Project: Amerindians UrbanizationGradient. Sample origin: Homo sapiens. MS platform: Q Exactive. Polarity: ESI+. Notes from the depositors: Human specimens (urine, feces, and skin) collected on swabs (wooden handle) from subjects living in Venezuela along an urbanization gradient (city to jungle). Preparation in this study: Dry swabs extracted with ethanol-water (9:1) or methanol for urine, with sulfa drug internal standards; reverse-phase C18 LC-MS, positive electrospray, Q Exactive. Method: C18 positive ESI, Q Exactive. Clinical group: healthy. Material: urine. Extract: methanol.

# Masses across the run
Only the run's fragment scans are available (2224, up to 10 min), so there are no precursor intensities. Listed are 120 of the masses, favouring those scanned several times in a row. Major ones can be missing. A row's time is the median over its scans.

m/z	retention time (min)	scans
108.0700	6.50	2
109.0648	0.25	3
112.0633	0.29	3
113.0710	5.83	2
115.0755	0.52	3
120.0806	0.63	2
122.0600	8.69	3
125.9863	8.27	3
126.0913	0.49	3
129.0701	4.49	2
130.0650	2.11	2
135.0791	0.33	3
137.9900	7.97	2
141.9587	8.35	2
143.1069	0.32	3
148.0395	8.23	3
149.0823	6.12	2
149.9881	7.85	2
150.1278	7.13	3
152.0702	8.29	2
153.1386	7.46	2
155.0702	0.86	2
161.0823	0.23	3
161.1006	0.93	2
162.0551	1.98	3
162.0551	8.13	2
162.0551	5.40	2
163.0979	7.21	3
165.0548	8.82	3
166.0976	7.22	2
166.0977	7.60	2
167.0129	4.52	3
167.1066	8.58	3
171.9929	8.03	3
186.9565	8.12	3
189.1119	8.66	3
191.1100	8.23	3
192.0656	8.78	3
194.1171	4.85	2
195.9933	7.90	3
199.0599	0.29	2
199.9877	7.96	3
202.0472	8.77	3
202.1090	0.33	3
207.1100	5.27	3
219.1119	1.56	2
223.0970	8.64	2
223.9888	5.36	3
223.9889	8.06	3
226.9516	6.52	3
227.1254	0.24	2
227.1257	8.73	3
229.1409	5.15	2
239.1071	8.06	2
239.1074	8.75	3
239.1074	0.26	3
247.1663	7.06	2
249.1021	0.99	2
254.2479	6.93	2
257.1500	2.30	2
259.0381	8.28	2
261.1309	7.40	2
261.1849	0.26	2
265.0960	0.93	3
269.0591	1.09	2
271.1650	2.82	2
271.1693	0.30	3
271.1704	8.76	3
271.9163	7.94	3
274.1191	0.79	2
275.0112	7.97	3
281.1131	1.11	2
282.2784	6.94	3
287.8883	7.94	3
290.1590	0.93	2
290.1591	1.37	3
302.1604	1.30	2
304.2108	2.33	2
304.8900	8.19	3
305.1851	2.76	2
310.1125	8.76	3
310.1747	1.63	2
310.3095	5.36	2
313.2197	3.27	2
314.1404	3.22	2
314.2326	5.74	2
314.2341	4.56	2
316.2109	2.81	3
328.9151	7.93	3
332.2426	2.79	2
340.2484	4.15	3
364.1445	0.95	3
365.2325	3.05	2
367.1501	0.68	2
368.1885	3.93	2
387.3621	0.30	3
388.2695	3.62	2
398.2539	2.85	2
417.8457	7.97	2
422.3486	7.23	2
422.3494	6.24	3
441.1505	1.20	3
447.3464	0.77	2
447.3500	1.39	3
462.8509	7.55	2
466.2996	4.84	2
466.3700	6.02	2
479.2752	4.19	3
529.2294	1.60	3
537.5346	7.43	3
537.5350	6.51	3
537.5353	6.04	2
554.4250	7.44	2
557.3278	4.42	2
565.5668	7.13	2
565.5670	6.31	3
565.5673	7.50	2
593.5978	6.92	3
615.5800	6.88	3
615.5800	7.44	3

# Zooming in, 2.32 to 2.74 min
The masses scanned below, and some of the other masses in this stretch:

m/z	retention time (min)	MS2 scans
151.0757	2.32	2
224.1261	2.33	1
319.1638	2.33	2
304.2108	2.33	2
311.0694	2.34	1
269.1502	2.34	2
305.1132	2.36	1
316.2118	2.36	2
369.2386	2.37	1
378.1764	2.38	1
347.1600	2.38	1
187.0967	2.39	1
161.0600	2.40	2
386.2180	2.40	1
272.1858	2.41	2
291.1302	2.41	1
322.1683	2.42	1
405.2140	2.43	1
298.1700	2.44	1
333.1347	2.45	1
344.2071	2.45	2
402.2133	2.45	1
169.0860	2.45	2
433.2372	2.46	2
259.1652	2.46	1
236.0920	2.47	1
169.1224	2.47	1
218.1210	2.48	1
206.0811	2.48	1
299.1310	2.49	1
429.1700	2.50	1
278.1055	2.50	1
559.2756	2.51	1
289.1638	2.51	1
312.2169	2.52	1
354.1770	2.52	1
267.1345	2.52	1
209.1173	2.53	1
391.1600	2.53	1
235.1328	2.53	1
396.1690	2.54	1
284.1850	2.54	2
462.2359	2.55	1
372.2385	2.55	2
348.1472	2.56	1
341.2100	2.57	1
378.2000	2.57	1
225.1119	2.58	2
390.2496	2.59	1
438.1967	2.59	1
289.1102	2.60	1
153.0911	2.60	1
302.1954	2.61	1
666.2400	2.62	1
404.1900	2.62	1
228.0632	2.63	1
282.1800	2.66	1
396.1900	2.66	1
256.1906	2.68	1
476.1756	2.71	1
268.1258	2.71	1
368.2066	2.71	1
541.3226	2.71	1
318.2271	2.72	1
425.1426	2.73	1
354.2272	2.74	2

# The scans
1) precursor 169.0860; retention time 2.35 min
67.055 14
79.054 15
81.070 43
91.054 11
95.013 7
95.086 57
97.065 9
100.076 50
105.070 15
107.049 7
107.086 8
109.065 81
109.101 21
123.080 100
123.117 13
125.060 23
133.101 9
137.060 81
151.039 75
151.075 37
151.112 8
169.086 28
Likely formula C9H12O3 ([M+H]+, ion C9H13O3+). This scan alone may not settle the call. Confidence 0.84.
Assigned peaks: m/z 67.055 C5H7+ | m/z 79.054 C6H7+ | m/z 81.070 C6H9+ | m/z 91.054 C7H7+ | m/z 95.013 C5H3O2+ | m/z 95.086 C7H11+ | m/z 97.065 C6H9O+ | m/z 105.070 C8H9+ | m/z 107.049 C7H7O+ | m/z 107.086 C8H11+ | m/z 109.065 C7H9O+ | m/z 123.080 C8H11O+ | m/z 125.060 C7H9O2+ | m/z 137.060 C8H9O2+ | m/z 151.075 C9H11O2+ | m/z 169.086 C9H13O3+ precursor

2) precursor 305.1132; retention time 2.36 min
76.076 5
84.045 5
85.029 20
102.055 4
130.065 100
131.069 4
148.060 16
Level 3: C15H16N2O5 | [M+H]+ | Indole-3-acetyl-L-glutamic acid or isomer | c1cccc2[nH]cc(CC(=O)NC(CCC(=O)O)C(=O)O)c12. Belongs to Organic acids and derivatives / Carboxylic acids and derivatives.
Assigned peaks: m/z 84.045 C4H6NO+ | m/z 102.055 C4H8NO2+ | m/z 130.065 C9H8N+ | m/z 148.060 C5H10NO4+

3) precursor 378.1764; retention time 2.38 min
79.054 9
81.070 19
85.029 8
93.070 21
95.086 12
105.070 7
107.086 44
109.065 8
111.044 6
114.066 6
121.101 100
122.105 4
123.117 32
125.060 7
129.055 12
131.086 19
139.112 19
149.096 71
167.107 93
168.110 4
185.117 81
Likely formula C16H24O9 ([M+NH4]+, ion C16H28NO9+). Confidence 0.99.
Assigned peaks: m/z 79.054 C6H7+ | m/z 81.070 C6H9+ | m/z 85.029 C4H5O2+ | m/z 93.070 C7H9+ | m/z 95.086 C7H11+ | m/z 105.070 C8H9+ | m/z 107.086 C8H11+ | m/z 109.065 C7H9O+ | m/z 111.044 C6H7O2+ | m/z 121.101 C9H13+ | m/z 123.117 C9H15+ | m/z 125.060 C7H9O2+ | m/z 129.055 C6H9O3+ | m/z 131.086 C10H11+ | m/z 139.112 C9H15O+ | m/z 149.096 C10H13O+ | m/z 167.107 C10H15O2+ | m/z 185.117 C10H17O3+

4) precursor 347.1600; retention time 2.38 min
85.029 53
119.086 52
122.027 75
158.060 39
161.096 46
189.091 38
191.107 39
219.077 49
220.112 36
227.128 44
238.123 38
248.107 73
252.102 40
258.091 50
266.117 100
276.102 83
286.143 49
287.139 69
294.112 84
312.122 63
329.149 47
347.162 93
Tentative composition C18H23N2O5+. Confidence 0.89.
Assigned peaks: m/z 85.029 C4H5O2+ | m/z 119.086 C9H11+ | m/z 158.060 C10H8NO+ | m/z 161.096 C11H13O+ | m/z 189.091 C12H13O2+ | m/z 191.107 C12H15O2+ | m/z 219.077 C11H11N2O3+ | m/z 220.112 C16H14N+ | m/z 227.128 C12H19O4+ | m/z 238.123 C16H16NO+ | m/z 248.107 C17H14NO+ | m/z 252.102 C16H14NO2+ | m/z 258.091 C18H12NO+ | m/z 266.117 C17H16NO2+ | m/z 276.102 C18H14NO2+ | m/z 286.143 C17H20NO3+ | m/z 287.139 C16H19N2O3+ | m/z 294.112 C18H16NO3+ | m/z 312.122 C18H18NO4+ | m/z 329.149 C18H21N2O4+ | m/z 347.162 C18H23N2O5+ precursor

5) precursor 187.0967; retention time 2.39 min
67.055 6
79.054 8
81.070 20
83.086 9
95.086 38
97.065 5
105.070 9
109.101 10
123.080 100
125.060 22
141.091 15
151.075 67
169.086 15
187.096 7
Level 3: related to the [M+H]+ ion of Azelaic acid, O=C(O)CCCCCCCC(=O)O, with -H2 (-2.0157 Da). 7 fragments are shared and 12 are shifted. Formula C9H14O4, [M+H]+. Treat the relationship as a lead only.
Assigned peaks: m/z 67.055 C5H7+ | m/z 79.054 C6H7+ | m/z 81.070 C6H9+ | m/z 83.086 C6H11+ | m/z 95.086 C7H11+ | m/z 105.070 C8H9+ | m/z 109.101 C8H13+ | m/z 123.080 C8H11O+ | m/z 141.091 C8H13O2+ | m/z 151.075 C9H11O2+ | m/z 169.086 C9H13O3+ | m/z 187.096 C9H15O4+ precursor

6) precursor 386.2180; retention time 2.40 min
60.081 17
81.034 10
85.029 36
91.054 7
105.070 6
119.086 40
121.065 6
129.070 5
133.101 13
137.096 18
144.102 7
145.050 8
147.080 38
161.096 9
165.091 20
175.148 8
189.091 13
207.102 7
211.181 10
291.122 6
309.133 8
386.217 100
Likely formula C19H31NO7 ([M+H]+, ion C19H32NO7+). Confidence 0.91. Class: Fatty Acyls.
Assigned peaks: m/z 60.081 C3H10N+ | m/z 81.034 C5H5O+ | m/z 85.029 C4H5O2+ | m/z 91.054 C7H7+ | m/z 105.070 C8H9+ | m/z 119.086 C9H11+ | m/z 121.065 C8H9O+ | m/z 129.070 C10H9+ | m/z 133.101 C10H13+ | m/z 137.096 C9H13O+ | m/z 144.102 C7H14NO2+ | m/z 145.050 C6H9O4+ | m/z 147.080 C10H11O+ | m/z 161.096 C11H13O+ | m/z 165.091 C10H13O2+ | m/z 175.148 C13H19+ | m/z 189.091 C12H13O2+ | m/z 207.102 C12H15O3+ | m/z 291.122 C16H19O5+ | m/z 309.133 C16H21O6+ | m/z 386.217 C19H32NO7+ precursor

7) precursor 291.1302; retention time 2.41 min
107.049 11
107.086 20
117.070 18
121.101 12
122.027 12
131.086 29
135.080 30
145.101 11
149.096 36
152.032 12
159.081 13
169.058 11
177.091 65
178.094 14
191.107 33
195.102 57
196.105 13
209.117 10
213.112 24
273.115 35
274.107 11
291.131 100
Ion formula C13H20N2NaO4+; adduct and structure open. Confidence 0.95. Class: Carboxylic acids and derivatives. This ion alone may not settle the call.
Assigned peaks: m/z 107.049 C7H7O+ | m/z 107.086 C8H11+ | m/z 117.070 C9H9+ | m/z 121.101 C9H13+ | m/z 131.086 C10H11+ | m/z 135.080 C9H11O+ | m/z 145.101 C11H13+ | m/z 149.096 C10H13O+ | m/z 152.032 C5H7NNaO3+ | m/z 159.081 C11H11O+ | m/z 169.058 C5H10N2NaO3+ | m/z 177.091 C11H13O2+ | m/z 191.107 C12H15O2+ | m/z 195.102 C11H15O3+ | m/z 209.117 C12H17O3+ | m/z 213.112 C11H17O4+ | m/z 291.131 C13H20N2NaO4+ precursor

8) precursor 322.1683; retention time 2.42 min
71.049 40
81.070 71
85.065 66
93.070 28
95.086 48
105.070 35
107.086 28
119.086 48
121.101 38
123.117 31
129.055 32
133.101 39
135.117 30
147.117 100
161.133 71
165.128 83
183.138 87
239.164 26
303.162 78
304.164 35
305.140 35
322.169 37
Likely formula C14H27NO5S ([M+H]+, ion C14H28NO5S+). Confidence 0.94. Class: Carboxylic acids and derivatives.
Assigned peaks: m/z 71.049 C4H7O+ | m/z 81.070 C6H9+ | m/z 85.065 C5H9O+ | m/z 93.070 C7H9+ | m/z 95.086 C7H11+ | m/z 105.070 C8H9+ | m/z 107.086 C8H11+ | m/z 119.086 C9H11+ | m/z 121.101 C9H13+ | m/z 123.117 C9H15+ | m/z 129.055 C6H9O3+ | m/z 133.101 C10H13+ | m/z 135.117 C10H15+ | m/z 147.117 C11H15+ | m/z 161.133 C12H17+ | m/z 165.128 C11H17O+ | m/z 183.138 C11H19O2+ | m/z 239.164 C14H23O3+ | m/z 305.140 C14H25O5S+ | m/z 322.169 C14H28NO5S+ precursor

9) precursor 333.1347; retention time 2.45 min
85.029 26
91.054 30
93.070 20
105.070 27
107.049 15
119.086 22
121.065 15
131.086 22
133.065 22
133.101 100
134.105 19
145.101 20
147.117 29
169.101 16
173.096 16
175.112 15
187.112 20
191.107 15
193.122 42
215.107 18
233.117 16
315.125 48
Likely formula C18H20O6 ([M+H]+, ion C18H21O6+). This scan alone may not settle the call. Confidence 0.73.
Assigned peaks: m/z 85.029 C4H5O2+ | m/z 91.054 C7H7+ | m/z 93.070 C7H9+ | m/z 105.070 C8H9+ | m/z 107.049 C7H7O+ | m/z 119.086 C9H11+ | m/z 121.065 C8H9O+ | m/z 131.086 C10H11+ | m/z 133.065 C9H9O+ | m/z 133.101 C10H13+ | m/z 145.101 C11H13+ | m/z 147.117 C11H15+ | m/z 169.101 C13H13+ | m/z 173.096 C12H13O+ | m/z 175.112 C12H15O+ | m/z 187.112 C13H15O+ | m/z 191.107 C12H15O2+ | m/z 193.122 C12H17O2+ | m/z 215.107 C14H15O2+ | m/z 233.117 C14H17O3+

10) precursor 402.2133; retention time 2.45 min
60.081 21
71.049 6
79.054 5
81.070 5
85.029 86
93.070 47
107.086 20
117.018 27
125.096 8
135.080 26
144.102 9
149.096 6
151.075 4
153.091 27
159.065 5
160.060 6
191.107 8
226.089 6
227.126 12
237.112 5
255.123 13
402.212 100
By mass alone: 149.096 C10H13O+, 107.086 C8H11+, 93.070 C7H9+, 85.029 C4H5O2+, 81.070 C6H9+, 79.054 C6H7+, 71.049 C4H7O+, 60.081 C3H10N+. Commonly read as 85.029 (the acylcarnitine marker), though other structures fit. Tentative formulas, best first: C19H32NO8+ 0.44.

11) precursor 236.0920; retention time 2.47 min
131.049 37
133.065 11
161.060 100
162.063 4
Ion formula C12H14NO4+; adduct and structure open. Confidence 0.97.
Assigned peaks: m/z 131.049 C9H7O+ | m/z 133.065 C9H9O+ | m/z 161.060 C10H9O2+

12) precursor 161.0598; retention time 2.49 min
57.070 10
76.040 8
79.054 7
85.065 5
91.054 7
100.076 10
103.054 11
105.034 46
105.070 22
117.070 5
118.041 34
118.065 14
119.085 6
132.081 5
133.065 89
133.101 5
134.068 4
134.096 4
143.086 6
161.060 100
Ion formula C10H9O2+; adduct and structure open. Confidence 1.00.
Assigned peaks: m/z 79.054 C6H7+ | m/z 91.054 C7H7+ | m/z 103.054 C8H7+ | m/z 105.034 C7H5O+ | m/z 105.070 C8H9+ | m/z 117.070 C9H9+ | m/z 118.041 C8H6O+• | m/z 133.065 C9H9O+ | m/z 161.060 C10H9O2+ precursor

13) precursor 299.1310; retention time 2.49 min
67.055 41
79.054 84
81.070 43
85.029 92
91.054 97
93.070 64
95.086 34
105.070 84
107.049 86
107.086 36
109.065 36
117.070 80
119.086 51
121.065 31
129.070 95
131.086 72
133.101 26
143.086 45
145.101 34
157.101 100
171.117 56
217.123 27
By mass alone: 171.117 C13H15+, 157.101 C12H13+, 145.101 C11H13+, 143.086 C11H11+, 133.101 C10H13+, 131.086 C10H11+, 129.070 C10H9+, 119.086 C9H11+, 117.070 C9H9+, 107.086 C8H11+, 105.070 C8H9+, 95.086 C7H11+, 93.070 C7H9+, 91.054 C7H7+, 85.029 C4H5O2+, 81.070 C6H9+, 79.054 C6H7+, 67.055 C5H7+. Commonly read as 91.054 (benzyl or tropylium), though other structures fit. Tentative formulas, best first: C18H20ClN2+ 0.38.

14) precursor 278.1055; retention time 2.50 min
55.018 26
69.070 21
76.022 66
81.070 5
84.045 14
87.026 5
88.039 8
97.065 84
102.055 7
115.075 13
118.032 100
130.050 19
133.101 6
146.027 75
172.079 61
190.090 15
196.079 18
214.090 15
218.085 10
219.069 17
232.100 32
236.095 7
Likely formula C11H19NO5S ([M+H]+, ion C11H20NO5S+). Confidence 1.00. Class: Carboxylic acids and derivatives.
Possible structures for C11H19NO5S [M+H]+ (probability): 0.12 6-(2-acetamido-2-carboxyethyl)sulfanylhexanoic acid, CC(=O)NC(CSCCCCCC(=O)O)C(=O)O | 0.12 CCCC(CC(=O)O)SCC(NC(C)=O)C(=O)O (in silico) | 0.76 something else
Assigned peaks: m/z 55.018 C3H3O+ | m/z 69.070 C5H9+ | m/z 76.022 C2H6NS+ | m/z 81.070 C6H9+ | m/z 84.045 C4H6NO+ | m/z 87.026 C4H7S+ | m/z 88.039 C3H6NO2+ | m/z 97.065 C6H9O+ | m/z 102.055 C4H8NO2+ | m/z 115.075 C6H11O2+ | m/z 118.032 C4H8NOS+ | m/z 130.050 C5H8NO3+ | m/z 133.101 C10H13+ | m/z 146.027 C5H8NO2S+ | m/z 172.079 C8H14NOS+ | m/z 190.090 C8H16NO2S+ | m/z 196.079 C10H14NOS+ | m/z 214.090 C10H16NO2S+ | m/z 218.085 C9H16NO3S+ | m/z 219.069 C9H15O4S+ | m/z 232.100 C10H18NO3S+ | m/z 236.095 C9H18NO4S+

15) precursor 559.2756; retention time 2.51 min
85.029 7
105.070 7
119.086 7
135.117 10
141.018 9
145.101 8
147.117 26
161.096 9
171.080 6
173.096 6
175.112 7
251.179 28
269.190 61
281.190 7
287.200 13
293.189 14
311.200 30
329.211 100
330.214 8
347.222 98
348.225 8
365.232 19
Likely formula C27H42O12 ([M+H]+, ion C27H43O12+). Confidence 0.95. Class: Steroids and steroid derivatives.
Assigned peaks: m/z 85.029 C4H5O2+ | m/z 105.070 C8H9+ | m/z 119.086 C9H11+ | m/z 135.117 C10H15+ | m/z 141.018 C6H5O4+ | m/z 145.101 C11H13+ | m/z 147.117 C11H15+ | m/z 161.096 C11H13O+ | m/z 171.080 C12H11O+ | m/z 173.096 C12H13O+ | m/z 175.112 C12H15O+ | m/z 251.179 C19H23+ | m/z 269.190 C19H25O+ | m/z 281.190 C20H25O+ | m/z 287.200 C19H27O2+ | m/z 293.189 C21H25O+ | m/z 329.211 C21H29O3+ | m/z 347.222 C21H31O4+ | m/z 365.232 C21H33O5+

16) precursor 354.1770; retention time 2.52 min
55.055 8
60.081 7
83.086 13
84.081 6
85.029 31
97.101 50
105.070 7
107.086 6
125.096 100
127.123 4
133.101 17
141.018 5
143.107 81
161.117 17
Likely formula C14H24O9 ([M+NH4]+, ion C14H28NO9+). Confidence 0.99.
Assigned peaks: m/z 55.055 C4H7+ | m/z 83.086 C6H11+ | m/z 85.029 C4H5O2+ | m/z 97.101 C7H13+ | m/z 105.070 C8H9+ | m/z 107.086 C8H11+ | m/z 125.096 C8H13O+ | m/z 133.101 C10H13+ | m/z 141.018 C6H5O4+ | m/z 143.107 C8H15O2+ | m/z 161.117 C8H17O3+

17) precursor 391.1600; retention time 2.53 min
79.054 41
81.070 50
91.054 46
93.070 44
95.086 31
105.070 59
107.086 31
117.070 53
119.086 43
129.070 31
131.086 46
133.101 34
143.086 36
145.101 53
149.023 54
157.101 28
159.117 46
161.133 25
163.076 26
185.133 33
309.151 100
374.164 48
By mass alone: 161.133 C12H17+, 159.117 C12H15+, 157.101 C12H13+, 145.101 C11H13+, 143.086 C11H11+, 133.101 C10H13+, 131.086 C10H11+, 129.070 C10H9+, 119.086 C9H11+, 117.070 C9H9+, 107.086 C8H11+, 105.070 C8H9+, 95.086 C7H11+, 93.070 C7H9+, 91.054 C7H7+, 81.070 C6H9+, 79.054 C6H7+. Commonly read as 91.054 (benzyl or tropylium), though other structures fit.

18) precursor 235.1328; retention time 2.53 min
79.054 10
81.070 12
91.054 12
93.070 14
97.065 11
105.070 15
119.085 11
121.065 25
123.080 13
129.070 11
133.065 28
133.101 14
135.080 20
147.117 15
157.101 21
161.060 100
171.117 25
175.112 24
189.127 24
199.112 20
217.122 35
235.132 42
Level 3: related to the [M+H]+ ion of Damsin, C=C1C(=O)OC2C1CCC(C)C1CCC(=O)C12C, with -CH2 (-14.0157 Da). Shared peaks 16, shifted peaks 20. Likely C14H18O3, observed as [M+H]+. Likely change: one CH2 fewer (demethylated form or lower homolog). The scaffold is a hypothesis.
Assigned peaks: m/z 79.054 C6H7+ | m/z 81.070 C6H9+ | m/z 91.054 C7H7+ | m/z 93.070 C7H9+ | m/z 97.065 C6H9O+ | m/z 105.070 C8H9+ | m/z 119.085 C9H11+ | m/z 121.065 C8H9O+ | m/z 123.080 C8H11O+ | m/z 129.070 C10H9+ | m/z 133.065 C9H9O+ | m/z 133.101 C10H13+ | m/z 135.080 C9H11O+ | m/z 147.117 C11H15+ | m/z 157.101 C12H13+ | m/z 161.060 C10H9O2+ | m/z 171.117 C13H15+ | m/z 175.112 C12H15O+ | m/z 189.127 C13H17O+ | m/z 199.112 C14H15O+ | m/z 217.122 C14H17O2+ | m/z 235.132 C14H19O3+ precursor

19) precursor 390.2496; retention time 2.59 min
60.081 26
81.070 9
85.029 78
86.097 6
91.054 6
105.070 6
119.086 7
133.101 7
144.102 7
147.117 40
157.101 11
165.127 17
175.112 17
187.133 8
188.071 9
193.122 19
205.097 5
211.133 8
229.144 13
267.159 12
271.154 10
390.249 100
Likely formula C19H35NO7 ([M+H]+, ion C19H36NO7+). Confidence 0.98.
Assigned peaks: m/z 60.081 C3H10N+ | m/z 81.070 C6H9+ | m/z 85.029 C4H5O2+ | m/z 86.097 C5H12N+ | m/z 91.054 C7H7+ | m/z 105.070 C8H9+ | m/z 119.086 C9H11+ | m/z 133.101 C10H13+ | m/z 144.102 C7H14NO2+ | m/z 147.117 C11H15+ | m/z 157.101 C12H13+ | m/z 165.127 C11H17O+ | m/z 175.112 C12H15O+ | m/z 187.133 C10H19O3+ | m/z 188.071 C11H10NO2+ | m/z 193.122 C12H17O2+ | m/z 211.133 C12H19O3+ | m/z 229.144 C12H21O4+ | m/z 271.154 C14H23O5+ | m/z 390.249 C19H36NO7+ precursor

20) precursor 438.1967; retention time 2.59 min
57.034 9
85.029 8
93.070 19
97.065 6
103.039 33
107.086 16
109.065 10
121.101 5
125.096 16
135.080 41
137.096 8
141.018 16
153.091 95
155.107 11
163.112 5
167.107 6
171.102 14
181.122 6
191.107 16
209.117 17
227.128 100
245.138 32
Likely formula C18H28O11 ([M+NH4]+, ion C18H32NO11+). Confidence 0.98.
Assigned peaks: m/z 57.034 C3H5O+ | m/z 85.029 C4H5O2+ | m/z 93.070 C7H9+ | m/z 97.065 C6H9O+ | m/z 103.039 C4H7O3+ | m/z 107.086 C8H11+ | m/z 109.065 C7H9O+ | m/z 121.101 C9H13+ | m/z 125.096 C8H13O+ | m/z 135.080 C9H11O+ | m/z 137.096 C9H13O+ | m/z 141.018 C6H5O4+ | m/z 153.091 C9H13O2+ | m/z 155.107 C9H15O2+ | m/z 163.112 C11H15O+ | m/z 167.107 C10H15O2+ | m/z 171.102 C9H15O3+ | m/z 181.122 C11H17O2+ | m/z 191.107 C12H15O2+ | m/z 209.117 C12H17O3+ | m/z 227.128 C12H19O4+ | m/z 245.138 C12H21O5+

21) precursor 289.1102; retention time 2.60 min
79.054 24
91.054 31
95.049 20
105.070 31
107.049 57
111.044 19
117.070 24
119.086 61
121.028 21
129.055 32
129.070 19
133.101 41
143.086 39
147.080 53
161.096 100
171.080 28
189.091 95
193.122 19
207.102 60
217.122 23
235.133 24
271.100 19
Neutral losses: H2O to 271.100. Tentative formulas, best first: C13H21O5S+ 0.89. If right, neutral C13H20O5S, [M+H]+. Assuming C13H21O5S+: fragment formulas: 271.100 C13H19O4S+, 207.102 C12H15O3+, 193.122 C12H17O2+, 189.091 C12H13O2+, 171.080 C12H11O+, 161.096 C11H13O+, 147.080 C10H11O+, 143.086 C11H11+, 133.101 C10H13+, 129.070 C10H9+, 129.055 C6H9O3+, 121.028 C7H5O2+, 119.086 C9H11+, 117.070 C9H9+, 111.044 C6H7O2+, 107.049 C7H7O+, 105.070 C8H9+, 95.049 C6H7O+, 91.054 C7H7+, 79.054 C6H7+.

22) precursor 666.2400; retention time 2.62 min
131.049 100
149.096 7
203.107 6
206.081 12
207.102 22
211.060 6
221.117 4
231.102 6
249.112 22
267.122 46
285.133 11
Tentative formulas, best first: C31H40NO15+ 0.58. If right, neutral C31H36O15, [M+NH4]+. Assuming C31H40NO15+: fragment formulas: 285.133 C14H21O6+, 267.122 C14H19O5+, 249.112 C14H17O4+, 231.102 C14H15O3+, 221.117 C13H17O3+, 211.060 C10H11O5+, 207.102 C12H15O3+, 206.081 C11H12NO3+, 203.107 C13H15O2+, 149.096 C10H13O+, 131.049 C9H7O+.

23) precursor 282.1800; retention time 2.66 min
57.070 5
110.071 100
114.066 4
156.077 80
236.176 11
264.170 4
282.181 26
Level 2: C14H23N3O3 | [M+H]+ | CCCCCCCC(=O)NC(Cc1c[nH]cn1)C(=O)O Could also be His-C8:0 (CCCCCCCC(=O)NC(Cc1ncc[nH]1)C(=O)O).
Assigned peaks: m/z 110.071 C5H8N3+ | m/z 156.077 C6H10N3O2+ | m/z 236.176 C13H22N3O+ | m/z 264.170 C14H22N3O2+ | m/z 282.181 C14H24N3O3+ precursor

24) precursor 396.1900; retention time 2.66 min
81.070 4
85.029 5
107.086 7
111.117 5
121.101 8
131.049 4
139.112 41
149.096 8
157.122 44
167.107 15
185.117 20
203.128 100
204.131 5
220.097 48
Tentative composition C22H26N3O4+. This ion alone may not settle the call. Confidence 0.55.
Assigned peaks: m/z 81.070 C6H9+ | m/z 85.029 C4H5O2+ | m/z 107.086 C8H11+ | m/z 111.117 C8H15+ | m/z 121.101 C9H13+ | m/z 131.049 C9H7O+ | m/z 139.112 C9H15O+ | m/z 149.096 C10H13O+ | m/z 157.122 C9H17O2+ | m/z 167.107 C10H15O2+ | m/z 185.117 C10H17O3+ | m/z 203.128 C10H19O4+ | m/z 220.097 C12H14NO3+

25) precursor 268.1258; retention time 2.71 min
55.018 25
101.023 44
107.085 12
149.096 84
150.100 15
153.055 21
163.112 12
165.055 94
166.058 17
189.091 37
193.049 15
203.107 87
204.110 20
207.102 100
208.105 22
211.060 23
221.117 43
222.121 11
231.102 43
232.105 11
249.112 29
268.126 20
Likely calcium adduct ion: CaC9H26NO3S+. Confidence 0.52.

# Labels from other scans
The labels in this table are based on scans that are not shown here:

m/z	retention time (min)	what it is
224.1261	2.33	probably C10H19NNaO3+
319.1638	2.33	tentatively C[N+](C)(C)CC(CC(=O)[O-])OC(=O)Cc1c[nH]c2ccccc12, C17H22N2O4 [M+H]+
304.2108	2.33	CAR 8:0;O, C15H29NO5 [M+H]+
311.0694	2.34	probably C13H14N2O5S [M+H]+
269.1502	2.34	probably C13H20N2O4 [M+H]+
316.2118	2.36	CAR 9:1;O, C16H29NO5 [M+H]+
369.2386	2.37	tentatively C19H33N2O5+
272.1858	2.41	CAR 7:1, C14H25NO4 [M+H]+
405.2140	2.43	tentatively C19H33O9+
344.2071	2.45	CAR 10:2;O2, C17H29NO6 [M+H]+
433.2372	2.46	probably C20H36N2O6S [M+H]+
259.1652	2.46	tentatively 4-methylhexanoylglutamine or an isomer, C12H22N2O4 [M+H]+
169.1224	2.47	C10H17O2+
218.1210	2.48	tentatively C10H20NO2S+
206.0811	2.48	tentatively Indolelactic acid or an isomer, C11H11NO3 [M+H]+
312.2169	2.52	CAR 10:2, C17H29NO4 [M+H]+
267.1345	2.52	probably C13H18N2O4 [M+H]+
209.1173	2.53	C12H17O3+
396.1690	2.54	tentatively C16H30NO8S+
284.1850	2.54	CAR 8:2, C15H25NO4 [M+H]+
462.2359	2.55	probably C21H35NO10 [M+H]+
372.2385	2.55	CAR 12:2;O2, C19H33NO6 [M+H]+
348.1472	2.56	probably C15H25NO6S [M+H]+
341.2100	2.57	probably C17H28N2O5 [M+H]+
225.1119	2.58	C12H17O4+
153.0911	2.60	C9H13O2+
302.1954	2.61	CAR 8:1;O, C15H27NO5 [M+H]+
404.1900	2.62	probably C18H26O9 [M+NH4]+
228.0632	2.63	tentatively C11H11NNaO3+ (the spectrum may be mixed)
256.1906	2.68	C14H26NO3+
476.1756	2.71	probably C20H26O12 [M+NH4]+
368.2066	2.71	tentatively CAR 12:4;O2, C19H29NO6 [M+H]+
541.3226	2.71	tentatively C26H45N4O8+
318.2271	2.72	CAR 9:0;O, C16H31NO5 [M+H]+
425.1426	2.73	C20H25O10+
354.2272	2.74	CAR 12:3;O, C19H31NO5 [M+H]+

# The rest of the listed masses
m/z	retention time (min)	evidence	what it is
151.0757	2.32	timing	probably [M+H-2H2O]+ of the molecule that gives 187.0967 (C9H14O4)
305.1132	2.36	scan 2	tentatively Indole-3-acetyl-L-glutamic acid or an isomer, C15H16N2O5 [M+H]+
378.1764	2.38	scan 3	probably C16H24O9 [M+NH4]+
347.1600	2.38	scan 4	tentatively C18H23N2O5+
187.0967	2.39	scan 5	probably C9H14O4 [M+H]+
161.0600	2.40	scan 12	C10H9O2+
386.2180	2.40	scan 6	probably C19H31NO7 [M+H]+
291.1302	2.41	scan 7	probably C13H20N2NaO4+
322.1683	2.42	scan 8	probably C14H27NO5S [M+H]+
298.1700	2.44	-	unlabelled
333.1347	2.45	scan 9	probably C18H20O6 [M+H]+
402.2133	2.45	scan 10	unlabelled
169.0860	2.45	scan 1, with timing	probably [M+H-H2O]+ of the molecule that gives 187.0967 (C9H14O4)
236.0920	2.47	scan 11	C12H14NO4+
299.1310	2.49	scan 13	unlabelled
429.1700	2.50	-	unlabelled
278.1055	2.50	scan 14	probably C11H19NO5S [M+H]+
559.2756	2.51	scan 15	probably C27H42O12 [M+H]+
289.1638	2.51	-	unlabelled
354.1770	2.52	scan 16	probably C14H24O9 [M+NH4]+
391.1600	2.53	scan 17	unlabelled
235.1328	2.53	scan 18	probably C14H18O3 [M+H]+
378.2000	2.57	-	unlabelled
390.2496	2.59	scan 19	probably C19H35NO7 [M+H]+
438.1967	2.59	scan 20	probably C18H28O11 [M+NH4]+
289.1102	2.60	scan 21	unlabelled
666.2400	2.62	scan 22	unlabelled
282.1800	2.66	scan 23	putatively CCCCCCCC(=O)NC(Cc1c[nH]cn1)C(=O)O or an isomer, C14H23N3O3 [M+H]+
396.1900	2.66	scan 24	tentatively C22H26N3O4+
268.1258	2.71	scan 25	probably a calcium adduct ion

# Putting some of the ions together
- At 2.39 min, 3 masses probably come from one molecule, C9H14O4: 187.0967 [M+H]+, 169.0860 [M+H-H2O]+ and 151.0757 [M+H-2H2O]+.